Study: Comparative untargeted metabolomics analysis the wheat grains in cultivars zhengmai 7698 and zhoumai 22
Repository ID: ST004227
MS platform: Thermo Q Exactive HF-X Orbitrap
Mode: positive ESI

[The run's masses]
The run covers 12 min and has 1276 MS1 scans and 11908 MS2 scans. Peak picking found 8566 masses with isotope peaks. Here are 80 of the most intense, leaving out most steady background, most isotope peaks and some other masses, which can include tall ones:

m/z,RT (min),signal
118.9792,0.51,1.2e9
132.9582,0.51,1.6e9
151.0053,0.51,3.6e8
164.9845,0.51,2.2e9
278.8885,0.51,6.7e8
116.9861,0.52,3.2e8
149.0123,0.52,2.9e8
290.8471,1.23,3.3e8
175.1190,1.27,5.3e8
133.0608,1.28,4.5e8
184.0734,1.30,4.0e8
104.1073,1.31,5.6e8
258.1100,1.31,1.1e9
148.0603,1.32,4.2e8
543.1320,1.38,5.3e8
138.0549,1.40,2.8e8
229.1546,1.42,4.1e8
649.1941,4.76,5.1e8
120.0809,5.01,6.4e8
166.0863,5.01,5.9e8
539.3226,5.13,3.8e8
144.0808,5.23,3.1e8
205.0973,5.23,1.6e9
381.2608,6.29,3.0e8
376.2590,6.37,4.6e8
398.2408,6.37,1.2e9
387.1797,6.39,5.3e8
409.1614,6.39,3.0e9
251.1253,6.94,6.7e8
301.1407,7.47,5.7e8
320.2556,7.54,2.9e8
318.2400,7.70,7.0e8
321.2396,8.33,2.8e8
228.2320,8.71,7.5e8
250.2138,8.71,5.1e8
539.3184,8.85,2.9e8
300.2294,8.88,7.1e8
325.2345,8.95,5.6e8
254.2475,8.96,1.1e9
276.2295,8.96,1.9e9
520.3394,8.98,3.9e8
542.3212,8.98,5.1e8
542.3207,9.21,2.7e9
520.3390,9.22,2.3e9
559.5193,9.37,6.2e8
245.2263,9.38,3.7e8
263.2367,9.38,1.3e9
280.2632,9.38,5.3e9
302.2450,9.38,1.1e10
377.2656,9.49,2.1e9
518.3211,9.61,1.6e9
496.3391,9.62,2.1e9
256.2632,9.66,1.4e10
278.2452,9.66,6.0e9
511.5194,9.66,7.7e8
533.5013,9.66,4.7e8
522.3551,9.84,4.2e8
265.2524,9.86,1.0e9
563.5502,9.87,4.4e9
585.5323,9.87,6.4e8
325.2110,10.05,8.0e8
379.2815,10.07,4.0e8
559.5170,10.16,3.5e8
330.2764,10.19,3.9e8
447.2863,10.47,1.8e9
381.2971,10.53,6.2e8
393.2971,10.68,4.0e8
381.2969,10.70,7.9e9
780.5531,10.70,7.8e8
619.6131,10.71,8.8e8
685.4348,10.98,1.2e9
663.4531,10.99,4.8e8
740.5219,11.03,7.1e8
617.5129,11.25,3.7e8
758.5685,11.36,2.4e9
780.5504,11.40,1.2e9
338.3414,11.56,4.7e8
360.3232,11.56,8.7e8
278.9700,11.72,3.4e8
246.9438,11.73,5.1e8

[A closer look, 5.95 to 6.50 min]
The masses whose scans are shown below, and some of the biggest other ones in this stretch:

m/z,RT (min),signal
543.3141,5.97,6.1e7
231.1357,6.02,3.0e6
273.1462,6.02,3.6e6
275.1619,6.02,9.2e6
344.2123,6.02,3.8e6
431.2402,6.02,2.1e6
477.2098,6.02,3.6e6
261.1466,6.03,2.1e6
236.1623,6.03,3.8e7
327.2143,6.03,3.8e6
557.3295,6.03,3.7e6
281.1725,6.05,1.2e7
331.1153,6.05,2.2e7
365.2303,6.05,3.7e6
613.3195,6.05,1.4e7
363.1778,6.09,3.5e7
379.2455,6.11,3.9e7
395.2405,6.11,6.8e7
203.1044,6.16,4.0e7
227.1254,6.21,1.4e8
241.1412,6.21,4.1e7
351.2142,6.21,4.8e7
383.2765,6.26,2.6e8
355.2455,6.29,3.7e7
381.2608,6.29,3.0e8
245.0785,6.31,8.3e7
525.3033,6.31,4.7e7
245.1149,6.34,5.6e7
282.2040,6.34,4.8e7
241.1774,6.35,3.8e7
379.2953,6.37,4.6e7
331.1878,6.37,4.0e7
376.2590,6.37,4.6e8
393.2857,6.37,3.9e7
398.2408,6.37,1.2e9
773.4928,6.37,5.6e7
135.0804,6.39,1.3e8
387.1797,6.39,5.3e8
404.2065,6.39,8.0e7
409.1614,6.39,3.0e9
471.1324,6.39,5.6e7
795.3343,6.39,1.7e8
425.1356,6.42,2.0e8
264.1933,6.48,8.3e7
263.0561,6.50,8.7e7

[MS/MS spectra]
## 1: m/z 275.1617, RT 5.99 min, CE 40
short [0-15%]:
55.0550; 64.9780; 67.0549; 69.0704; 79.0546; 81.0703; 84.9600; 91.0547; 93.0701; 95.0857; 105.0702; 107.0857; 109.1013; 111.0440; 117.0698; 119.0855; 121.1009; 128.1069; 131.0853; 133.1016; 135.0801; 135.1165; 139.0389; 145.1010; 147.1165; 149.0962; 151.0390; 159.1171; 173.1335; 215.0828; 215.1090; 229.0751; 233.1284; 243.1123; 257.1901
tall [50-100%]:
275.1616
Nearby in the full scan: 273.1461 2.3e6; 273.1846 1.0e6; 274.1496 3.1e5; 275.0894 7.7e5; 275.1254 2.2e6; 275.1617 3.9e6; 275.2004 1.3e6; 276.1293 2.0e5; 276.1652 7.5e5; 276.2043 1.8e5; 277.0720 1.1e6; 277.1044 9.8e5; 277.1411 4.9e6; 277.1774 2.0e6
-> Ion formula probably C15H24NaO3+. This ion alone may not settle the call. The spectrum may be mixed.
Peak assignments:
  275.1616 precursor
  173.1335 C13H17+
  159.1171 C12H15+
  149.0962 C10H13O+
  147.1165 C11H15+
  145.1010 C11H13+
  139.0389 C7H7O3+
  135.1165 C10H15+
  135.0801 C9H11O+
  133.1016 C10H13+
  131.0853 C10H11+
  121.1009 C9H13+
  119.0855 C9H11+
  117.0698 C9H9+
  111.0440 C6H7O2+
  109.1013 C8H13+
  107.0857 C8H11+
  105.0702 C8H9+
  95.0857 C7H11+
  93.0701 C7H9+
  91.0547 C7H7+
  81.0703 C6H9+
  79.0546 C6H7+
  69.0704 C5H9+
  67.0549 C5H7+
  55.0550 C4H7+

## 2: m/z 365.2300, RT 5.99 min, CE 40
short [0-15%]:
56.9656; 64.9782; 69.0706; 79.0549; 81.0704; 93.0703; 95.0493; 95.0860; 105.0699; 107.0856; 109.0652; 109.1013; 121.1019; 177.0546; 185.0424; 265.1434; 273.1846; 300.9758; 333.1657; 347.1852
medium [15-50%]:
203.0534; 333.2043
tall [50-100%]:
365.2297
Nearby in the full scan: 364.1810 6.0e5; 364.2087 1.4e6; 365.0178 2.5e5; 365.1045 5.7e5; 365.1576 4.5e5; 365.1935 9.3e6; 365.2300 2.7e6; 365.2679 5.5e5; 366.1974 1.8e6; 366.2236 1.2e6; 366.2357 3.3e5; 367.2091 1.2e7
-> Ion formula probably C19H34NaO5+. May be an in-source fragment. The spectrum may be mixed.
Peak assignments:
  365.2297 precursor
  333.2043 C18H30NaO4+
  273.1846 C18H25O2+
  185.0424 C6H10NaO5+
  121.1019 C9H13+
  109.1013 C8H13+
  109.0652 C7H9O+
  107.0856 C8H11+
  105.0699 C8H9+
  95.0860 C7H11+
  95.0493 C6H7O+
  93.0703 C7H9+
  81.0704 C6H9+
  79.0549 C6H7+
  69.0706 C5H9+

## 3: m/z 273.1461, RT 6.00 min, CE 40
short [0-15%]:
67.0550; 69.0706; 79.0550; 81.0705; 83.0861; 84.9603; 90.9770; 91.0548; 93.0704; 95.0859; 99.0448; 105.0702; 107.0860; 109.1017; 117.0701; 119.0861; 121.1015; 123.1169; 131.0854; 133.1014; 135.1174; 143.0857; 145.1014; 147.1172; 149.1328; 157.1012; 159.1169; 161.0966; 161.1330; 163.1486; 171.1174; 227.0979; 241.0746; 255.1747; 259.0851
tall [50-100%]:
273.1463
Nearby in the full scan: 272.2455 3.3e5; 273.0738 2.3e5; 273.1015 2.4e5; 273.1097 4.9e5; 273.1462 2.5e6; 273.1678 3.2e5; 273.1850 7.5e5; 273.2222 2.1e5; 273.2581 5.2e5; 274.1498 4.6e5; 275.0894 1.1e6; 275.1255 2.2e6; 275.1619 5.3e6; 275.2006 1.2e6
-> Ion C15H22NaO3+, likely [M+Na]+ of C15H22O3; structure open. The spectrum may be mixed.
Peak assignments:
  273.1463 precursor
  171.1174 C13H15+
  163.1486 C12H19+
  161.1330 C12H17+
  161.0966 C11H13O+
  159.1169 C12H15+
  157.1012 C12H13+
  149.1328 C11H17+
  147.1172 C11H15+
  145.1014 C11H13+
  143.0857 C11H11+
  135.1174 C10H15+
  133.1014 C10H13+
  131.0854 C10H11+
  123.1169 C9H15+
  121.1015 C9H13+
  119.0861 C9H11+
  117.0701 C9H9+
  109.1017 C8H13+
  107.0860 C8H11+
  105.0702 C8H9+
  99.0448 C5H7O2+
  95.0859 C7H11+
  93.0704 C7H9+
  91.0548 C7H7+
  83.0861 C6H11+
  81.0705 C6H9+
  79.0550 C6H7+
  69.0706 C5H9+
  67.0550 C5H7+

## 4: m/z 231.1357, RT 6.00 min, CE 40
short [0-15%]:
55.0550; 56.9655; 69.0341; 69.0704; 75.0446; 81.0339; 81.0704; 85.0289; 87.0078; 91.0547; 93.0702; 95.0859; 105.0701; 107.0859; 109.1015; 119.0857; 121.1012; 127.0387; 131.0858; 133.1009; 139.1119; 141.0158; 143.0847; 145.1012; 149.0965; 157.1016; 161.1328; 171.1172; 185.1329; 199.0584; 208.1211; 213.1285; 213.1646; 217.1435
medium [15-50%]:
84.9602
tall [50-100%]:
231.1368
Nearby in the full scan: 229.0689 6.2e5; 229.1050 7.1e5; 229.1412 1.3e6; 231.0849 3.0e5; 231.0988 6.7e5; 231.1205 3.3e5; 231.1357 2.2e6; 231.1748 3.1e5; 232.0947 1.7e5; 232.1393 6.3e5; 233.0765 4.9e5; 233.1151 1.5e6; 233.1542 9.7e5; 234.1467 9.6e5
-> By mass alone: 161.1328 C12H17+, 157.1016 C12H13+, 149.0965 C10H13O+, 133.1009 C10H13+, 121.1012 C9H13+, 119.0857 C9H11+, 109.1015 C8H13+, 107.0859 C8H11+, 105.0701 C8H9+, 95.0859 C7H11+, 93.0702 C7H9+, 91.0547 C7H7+, 87.0078 C3H3O3+, 85.0289 C4H5O2+, 81.0704 C6H9+, 81.0339 C5H5O+, 75.0446 C3H7O2+, 69.0704 C5H9+, 69.0341 C4H5O+, 55.0550 C4H7+. Commonly read as 91.0547 (benzyl or tropylium), though other structures fit.

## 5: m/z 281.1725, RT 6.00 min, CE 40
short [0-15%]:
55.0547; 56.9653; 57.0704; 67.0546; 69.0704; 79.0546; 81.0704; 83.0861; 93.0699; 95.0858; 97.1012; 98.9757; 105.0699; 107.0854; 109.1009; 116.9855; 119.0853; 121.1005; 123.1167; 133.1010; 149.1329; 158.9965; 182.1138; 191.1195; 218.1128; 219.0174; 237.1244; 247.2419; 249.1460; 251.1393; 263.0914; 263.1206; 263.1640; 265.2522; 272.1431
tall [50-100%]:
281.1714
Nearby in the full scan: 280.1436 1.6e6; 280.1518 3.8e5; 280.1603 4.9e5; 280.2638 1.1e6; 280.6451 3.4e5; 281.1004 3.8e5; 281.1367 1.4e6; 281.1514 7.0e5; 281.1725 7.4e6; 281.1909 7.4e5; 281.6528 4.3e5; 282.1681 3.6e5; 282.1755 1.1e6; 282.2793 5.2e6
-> Neutral losses: CH4O to 249.1460. By mass alone: 123.1167 C9H15+, 119.0853 C9H11+, 109.1009 C8H13+, 97.1012 C7H13+, 95.0858 C7H11+, 83.0861 C6H11+, 81.0704 C6H9+, 79.0546 C6H7+, 69.0704 C5H9+, 67.0546 C5H7+, 57.0704 C4H9+, 55.0547 C4H7+.

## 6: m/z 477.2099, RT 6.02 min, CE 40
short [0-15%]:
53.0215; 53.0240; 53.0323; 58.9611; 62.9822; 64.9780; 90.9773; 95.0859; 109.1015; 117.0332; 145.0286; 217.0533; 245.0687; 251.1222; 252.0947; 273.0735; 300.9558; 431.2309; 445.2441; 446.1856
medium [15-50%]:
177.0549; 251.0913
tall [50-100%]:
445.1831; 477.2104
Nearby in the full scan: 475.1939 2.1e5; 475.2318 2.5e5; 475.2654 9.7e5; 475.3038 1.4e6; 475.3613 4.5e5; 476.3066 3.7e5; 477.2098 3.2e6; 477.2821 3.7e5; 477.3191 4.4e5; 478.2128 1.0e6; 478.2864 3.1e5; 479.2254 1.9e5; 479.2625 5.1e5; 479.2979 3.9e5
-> Ion C23H34NaO9+, likely [M+Na]+ of C23H34O9; structure open.
Peak assignments:
  477.2104 precursor
  445.1831 C22H30NaO8+
  273.0735 C13H14NaO5+
  251.0913 C13H15O5+
  177.0549 C10H9O3+
  145.0286 C9H5O2+

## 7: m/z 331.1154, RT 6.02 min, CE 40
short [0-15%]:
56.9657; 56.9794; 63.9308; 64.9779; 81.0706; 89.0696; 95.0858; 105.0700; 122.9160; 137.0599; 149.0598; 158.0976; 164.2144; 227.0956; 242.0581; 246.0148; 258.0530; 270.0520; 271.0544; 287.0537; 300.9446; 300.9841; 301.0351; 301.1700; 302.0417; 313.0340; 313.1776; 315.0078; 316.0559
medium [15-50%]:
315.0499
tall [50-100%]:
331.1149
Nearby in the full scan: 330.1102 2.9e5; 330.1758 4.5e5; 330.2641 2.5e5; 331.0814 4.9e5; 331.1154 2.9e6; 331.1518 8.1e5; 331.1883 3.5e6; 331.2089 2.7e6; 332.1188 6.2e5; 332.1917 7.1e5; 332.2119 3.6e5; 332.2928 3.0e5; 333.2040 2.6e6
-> Ion formula probably C16H20NaO6+. The spectrum may be mixed.

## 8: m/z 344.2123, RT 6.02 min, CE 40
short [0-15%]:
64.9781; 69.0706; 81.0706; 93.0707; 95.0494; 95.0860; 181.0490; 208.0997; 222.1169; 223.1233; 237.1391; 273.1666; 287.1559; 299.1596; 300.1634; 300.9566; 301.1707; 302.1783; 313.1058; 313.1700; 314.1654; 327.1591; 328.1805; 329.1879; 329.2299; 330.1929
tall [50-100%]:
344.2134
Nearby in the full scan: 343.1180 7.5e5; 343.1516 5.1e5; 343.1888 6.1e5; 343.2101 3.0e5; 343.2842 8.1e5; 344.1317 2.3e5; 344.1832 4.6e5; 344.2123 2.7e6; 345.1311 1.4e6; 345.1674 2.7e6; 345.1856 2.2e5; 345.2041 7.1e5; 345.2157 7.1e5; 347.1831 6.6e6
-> Ion C23H26N3+, likely [M+H]+ of C23H25N3; structure open.
Peak assignments:
  344.2134 precursor
  328.1805 C22H22N3+
  314.1654 C21H20N3+
  313.1700 C22H21N2+
  301.1707 C21H21N2+
  237.1391 C16H17N2+
  223.1233 C15H15N2+
  95.0860 C7H11+
  81.0706 C6H9+
  69.0706 C5H9+
Candidates for C23H25N3 [M+H]+, with the chance of each:
  CN=C1C=CC(=C(c2ccc(NC)cc2)c2ccc(N(C)C)cc2)C=C1: 0.23
  Methyl violet 2B free base, CN(C)c1ccc(C(=C2C=CC(=N)C=C2)c2ccc(N(C)C)cc2)cc1: 0.17
  CC1=CC(=C(c2ccc(N(C)C)cc2)c2ccc(N)c(C)c2)C=CC1=N (in silico): 0.04
  none of these: 0.56

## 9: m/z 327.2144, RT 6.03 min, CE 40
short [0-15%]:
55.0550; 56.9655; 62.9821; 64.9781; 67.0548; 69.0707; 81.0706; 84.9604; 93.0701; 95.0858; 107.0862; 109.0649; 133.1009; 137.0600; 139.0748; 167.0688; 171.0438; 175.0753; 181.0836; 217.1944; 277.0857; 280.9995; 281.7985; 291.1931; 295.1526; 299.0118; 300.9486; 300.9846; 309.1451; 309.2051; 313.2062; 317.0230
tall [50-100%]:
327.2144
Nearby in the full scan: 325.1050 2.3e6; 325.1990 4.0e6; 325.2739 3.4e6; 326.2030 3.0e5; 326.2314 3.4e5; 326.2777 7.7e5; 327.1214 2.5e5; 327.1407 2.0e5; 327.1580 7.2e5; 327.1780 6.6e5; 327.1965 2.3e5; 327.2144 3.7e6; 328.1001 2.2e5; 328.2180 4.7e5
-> Neutral losses: H2O to 309.2051, 2 H2O to 291.1931. By mass alone: 133.1009 C10H13+, 107.0862 C8H11+, 95.0858 C7H11+, 93.0701 C7H9+, 81.0706 C6H9+, 69.0707 C5H9+, 67.0548 C5H7+, 55.0550 C4H7+.

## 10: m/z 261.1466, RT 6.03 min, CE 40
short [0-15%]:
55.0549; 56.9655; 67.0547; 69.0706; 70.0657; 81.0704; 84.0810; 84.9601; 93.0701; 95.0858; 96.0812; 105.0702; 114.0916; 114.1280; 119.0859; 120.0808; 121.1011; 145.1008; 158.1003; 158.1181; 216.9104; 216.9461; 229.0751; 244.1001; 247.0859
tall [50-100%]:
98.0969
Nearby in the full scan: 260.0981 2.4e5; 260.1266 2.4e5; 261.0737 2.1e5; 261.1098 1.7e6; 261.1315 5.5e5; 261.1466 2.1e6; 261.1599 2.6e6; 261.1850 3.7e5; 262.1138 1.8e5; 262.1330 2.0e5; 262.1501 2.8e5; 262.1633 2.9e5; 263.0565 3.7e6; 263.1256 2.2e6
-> By mass alone: 114.0916 C6H12NO+, 98.0969 C6H12N+. The spectrum may be mixed.

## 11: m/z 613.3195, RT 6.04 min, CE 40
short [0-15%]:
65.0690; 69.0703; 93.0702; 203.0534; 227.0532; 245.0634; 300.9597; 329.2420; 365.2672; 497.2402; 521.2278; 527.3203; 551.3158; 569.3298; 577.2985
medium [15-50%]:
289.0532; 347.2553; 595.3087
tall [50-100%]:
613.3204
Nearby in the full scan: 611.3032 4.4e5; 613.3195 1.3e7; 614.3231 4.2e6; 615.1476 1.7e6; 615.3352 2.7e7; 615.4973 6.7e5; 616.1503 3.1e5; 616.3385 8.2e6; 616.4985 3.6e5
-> Ion C29H50NaO12+, likely [M+Na]+ of C29H50O12; structure open.
Peak assignments:
  613.3204 precursor
  595.3087 C29H48NaO11+
  569.3298 C28H50NaO10+
  527.3203 C26H48NaO9+
  365.2672 C20H38NaO4+
  347.2553 C20H36NaO3+
  289.0532 C9H14NaO9+
  245.0634 C8H14NaO7+
  227.0532 C8H12NaO6+
  203.0534 C6H12NaO6+

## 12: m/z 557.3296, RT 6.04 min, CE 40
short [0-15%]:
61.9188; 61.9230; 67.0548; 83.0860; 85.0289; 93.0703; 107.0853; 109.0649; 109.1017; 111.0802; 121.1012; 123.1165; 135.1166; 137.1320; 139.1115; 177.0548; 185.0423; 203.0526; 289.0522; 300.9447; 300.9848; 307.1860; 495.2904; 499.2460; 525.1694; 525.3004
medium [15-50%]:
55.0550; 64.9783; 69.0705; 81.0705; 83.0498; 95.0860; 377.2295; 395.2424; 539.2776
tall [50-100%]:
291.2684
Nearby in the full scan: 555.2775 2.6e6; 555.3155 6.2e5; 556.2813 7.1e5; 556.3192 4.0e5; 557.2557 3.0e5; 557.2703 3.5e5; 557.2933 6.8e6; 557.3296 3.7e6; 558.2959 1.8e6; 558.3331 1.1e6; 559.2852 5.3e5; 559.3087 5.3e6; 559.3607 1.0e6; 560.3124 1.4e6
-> By mass alone: 135.1166 C10H15+, 123.1165 C9H15+, 121.1012 C9H13+, 109.1017 C8H13+, 107.0853 C8H11+, 95.0860 C7H11+, 93.0703 C7H9+, 85.0289 C4H5O2+, 83.0860 C6H11+, 83.0498 C5H7O+, 81.0705 C6H9+, 69.0705 C5H9+, 67.0548 C5H7+, 55.0550 C4H7+. The spectrum may be mixed.

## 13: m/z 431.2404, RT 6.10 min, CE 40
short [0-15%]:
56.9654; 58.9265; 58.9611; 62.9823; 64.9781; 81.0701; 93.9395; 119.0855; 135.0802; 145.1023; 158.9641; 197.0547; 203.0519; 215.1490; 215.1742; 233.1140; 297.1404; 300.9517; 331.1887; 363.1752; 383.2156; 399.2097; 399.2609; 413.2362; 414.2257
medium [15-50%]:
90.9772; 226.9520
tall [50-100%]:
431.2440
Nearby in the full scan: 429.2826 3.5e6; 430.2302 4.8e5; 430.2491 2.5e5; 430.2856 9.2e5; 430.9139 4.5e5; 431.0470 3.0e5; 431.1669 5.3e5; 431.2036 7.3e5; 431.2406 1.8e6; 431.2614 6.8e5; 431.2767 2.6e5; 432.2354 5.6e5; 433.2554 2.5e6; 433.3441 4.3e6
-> By mass alone: 145.1023 C11H13+, 119.0855 C9H11+, 81.0701 C6H9+. The spectrum may be mixed.

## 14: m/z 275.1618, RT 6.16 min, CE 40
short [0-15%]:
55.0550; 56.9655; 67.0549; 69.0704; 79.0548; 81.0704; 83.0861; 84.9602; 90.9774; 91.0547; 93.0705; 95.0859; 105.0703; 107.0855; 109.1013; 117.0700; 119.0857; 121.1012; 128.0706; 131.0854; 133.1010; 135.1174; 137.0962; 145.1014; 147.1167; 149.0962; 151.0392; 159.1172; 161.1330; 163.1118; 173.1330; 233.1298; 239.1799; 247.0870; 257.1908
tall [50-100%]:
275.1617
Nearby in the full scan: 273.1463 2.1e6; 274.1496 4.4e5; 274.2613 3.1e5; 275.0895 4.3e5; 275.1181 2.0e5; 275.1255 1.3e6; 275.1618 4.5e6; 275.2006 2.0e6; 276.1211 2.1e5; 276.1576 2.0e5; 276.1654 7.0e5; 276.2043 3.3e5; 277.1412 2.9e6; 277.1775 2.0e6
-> Ion formula probably C15H24NaO3+. This ion alone may not settle the call.
Peak assignments:
  275.1617 precursor
  173.1330 C13H17+
  163.1118 C11H15O+
  161.1330 C12H17+
  159.1172 C12H15+
  149.0962 C10H13O+
  147.1167 C11H15+
  145.1014 C11H13+
  137.0962 C9H13O+
  135.1174 C10H15+
  133.1010 C10H13+
  131.0854 C10H11+
  121.1012 C9H13+
  119.0857 C9H11+
  117.0700 C9H9+
  109.1013 C8H13+
  107.0855 C8H11+
  105.0703 C8H9+
  95.0859 C7H11+
  93.0705 C7H9+
  91.0547 C7H7+
  83.0861 C6H11+
  81.0704 C6H9+
  79.0548 C6H7+
  69.0704 C5H9+
  67.0549 C5H7+
  55.0550 C4H7+

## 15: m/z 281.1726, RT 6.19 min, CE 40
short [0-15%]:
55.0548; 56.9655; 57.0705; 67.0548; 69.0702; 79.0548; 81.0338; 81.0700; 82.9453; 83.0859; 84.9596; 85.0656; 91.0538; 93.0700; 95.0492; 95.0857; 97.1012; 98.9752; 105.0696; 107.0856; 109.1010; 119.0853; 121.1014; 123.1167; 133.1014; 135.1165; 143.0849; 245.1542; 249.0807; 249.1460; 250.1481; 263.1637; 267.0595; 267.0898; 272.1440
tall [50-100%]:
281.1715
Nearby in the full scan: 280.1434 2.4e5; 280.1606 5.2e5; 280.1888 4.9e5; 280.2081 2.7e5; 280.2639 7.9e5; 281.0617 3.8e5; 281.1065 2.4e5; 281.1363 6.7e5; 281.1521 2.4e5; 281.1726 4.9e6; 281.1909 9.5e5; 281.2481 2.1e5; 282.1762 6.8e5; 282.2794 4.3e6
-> Ion C14H26NaO4+, likely [M+Na]+ of C14H26O4; structure open.
Peak assignments:
  281.1715 precursor
  263.1637 C14H24NaO3+
  249.1460 C13H22NaO3+
  135.1165 C10H15+
  133.1014 C10H13+
  123.1167 C9H15+
  121.1014 C9H13+
  119.0853 C9H11+
  109.1010 C8H13+
  107.0856 C8H11+
  105.0696 C8H9+
  97.1012 C7H13+
  95.0857 C7H11+
  95.0492 C6H7O+
  93.0700 C7H9+
  91.0538 C7H7+
  85.0656 C5H9O+
  83.0859 C6H11+
  81.0700 C6H9+
  81.0338 C5H5O+
  79.0548 C6H7+
  69.0702 C5H9+
  67.0548 C5H7+
  57.0705 C4H9+
  55.0548 C4H7+
Candidates for C14H26O4 [M+Na]+, with the chance of each:
  Tetradecanedioic acid, O=C(O)CCCCCCCCCCCCC(=O)O: 0.08
  none of these: 0.92

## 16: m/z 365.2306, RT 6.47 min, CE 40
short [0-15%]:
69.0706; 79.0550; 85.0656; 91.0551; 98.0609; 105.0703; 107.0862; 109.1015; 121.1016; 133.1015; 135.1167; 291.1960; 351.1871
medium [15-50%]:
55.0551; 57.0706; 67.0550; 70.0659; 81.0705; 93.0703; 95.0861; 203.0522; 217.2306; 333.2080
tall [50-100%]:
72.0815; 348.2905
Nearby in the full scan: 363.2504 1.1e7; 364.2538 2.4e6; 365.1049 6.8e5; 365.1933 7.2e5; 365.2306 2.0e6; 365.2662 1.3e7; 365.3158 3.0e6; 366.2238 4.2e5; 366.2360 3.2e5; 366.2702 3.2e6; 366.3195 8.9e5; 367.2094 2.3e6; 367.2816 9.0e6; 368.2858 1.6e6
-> By mass alone: 135.1167 C10H15+, 133.1015 C10H13+, 121.1016 C9H13+, 109.1015 C8H13+, 107.0862 C8H11+, 105.0703 C8H9+, 98.0609 C5H8NO+, 95.0861 C7H11+, 93.0703 C7H9+, 91.0551 C7H7+, 85.0656 C5H9O+, 81.0705 C6H9+, 79.0550 C6H7+, 72.0815 C4H10N+, 70.0659 C4H8N+, 69.0706 C5H9+, 67.0550 C5H7+, 57.0706 C4H9+, 55.0551 C4H7+. Commonly read as 70.0659 (proline immonium), though other structures fit. The spectrum may be mixed.

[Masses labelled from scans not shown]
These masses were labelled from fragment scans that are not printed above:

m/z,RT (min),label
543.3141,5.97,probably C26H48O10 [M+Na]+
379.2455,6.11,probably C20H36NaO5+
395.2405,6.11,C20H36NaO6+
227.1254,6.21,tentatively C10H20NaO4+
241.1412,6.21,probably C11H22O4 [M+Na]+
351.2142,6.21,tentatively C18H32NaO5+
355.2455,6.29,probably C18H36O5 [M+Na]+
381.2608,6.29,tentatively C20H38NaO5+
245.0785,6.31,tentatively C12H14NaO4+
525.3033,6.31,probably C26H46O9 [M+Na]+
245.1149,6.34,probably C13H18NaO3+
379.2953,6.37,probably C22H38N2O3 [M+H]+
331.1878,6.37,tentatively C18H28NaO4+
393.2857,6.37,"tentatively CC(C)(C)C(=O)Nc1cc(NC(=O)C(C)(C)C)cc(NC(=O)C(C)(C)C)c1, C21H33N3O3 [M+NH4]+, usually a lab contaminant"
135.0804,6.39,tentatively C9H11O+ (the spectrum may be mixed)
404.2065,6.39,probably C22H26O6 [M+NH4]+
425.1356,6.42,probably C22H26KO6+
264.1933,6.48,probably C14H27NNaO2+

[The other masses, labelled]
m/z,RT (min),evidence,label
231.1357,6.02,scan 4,no label
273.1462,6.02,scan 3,probably C15H22O3 [M+Na]+ (the spectrum may be mixed)
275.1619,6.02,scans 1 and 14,tentatively C15H24NaO3+ (the spectrum may be mixed)
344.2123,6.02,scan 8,probably C23H25N3 [M+H]+
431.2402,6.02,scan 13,no label
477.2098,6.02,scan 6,probably C23H34O9 [M+Na]+
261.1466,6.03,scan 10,no label
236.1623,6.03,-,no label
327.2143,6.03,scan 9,no label
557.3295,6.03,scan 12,no label
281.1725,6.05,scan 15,probably C14H26O4 [M+Na]+
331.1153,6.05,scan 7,tentatively C16H20NaO6+ (the spectrum may be mixed)
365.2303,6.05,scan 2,tentatively C19H34NaO5+ (the spectrum may be mixed)
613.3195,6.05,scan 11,probably C29H50O12 [M+Na]+
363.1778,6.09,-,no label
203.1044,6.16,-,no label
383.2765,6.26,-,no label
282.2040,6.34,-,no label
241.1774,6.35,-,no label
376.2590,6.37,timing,"probably [M+H]+ of the molecule that gives 393.2857 (C21H33N3O3), usually a lab contaminant"
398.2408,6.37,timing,"probably [M+Na]+ of the molecule that gives 393.2857 (C21H33N3O3), usually a lab contaminant"
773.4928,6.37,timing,"probably [2M+Na]+ of the molecule that gives 393.2857 (C21H33N3O3), usually a lab contaminant"
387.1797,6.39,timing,probably [M+H]+ of the molecule that gives 404.2065 (C22H26O6)
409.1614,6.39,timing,probably [M+Na]+ of the molecule that gives 404.2065 (C22H26O6)
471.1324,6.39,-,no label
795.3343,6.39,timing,probably [2M+Na]+ of the molecule that gives 404.2065 (C22H26O6)
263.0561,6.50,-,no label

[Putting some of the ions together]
- At 6.37 min, 4 masses probably come from one molecule, tentatively CC(C)(C)C(=O)Nc1cc(NC(=O)C(C)(C)C)cc(NC(=O)C(C)(C)C)c1 (C21H33N3O3), usually a lab contaminant: 393.2857 [M+NH4]+, 376.2590 [M+H]+, 398.2408 [M+Na]+ and 773.4928 [2M+Na]+.
- At 6.39 min, 4 masses probably come from one molecule, C22H26O6: 404.2065 [M+NH4]+, 387.1797 [M+H]+, 409.1614 [M+Na]+ and 795.3343 [2M+Na]+.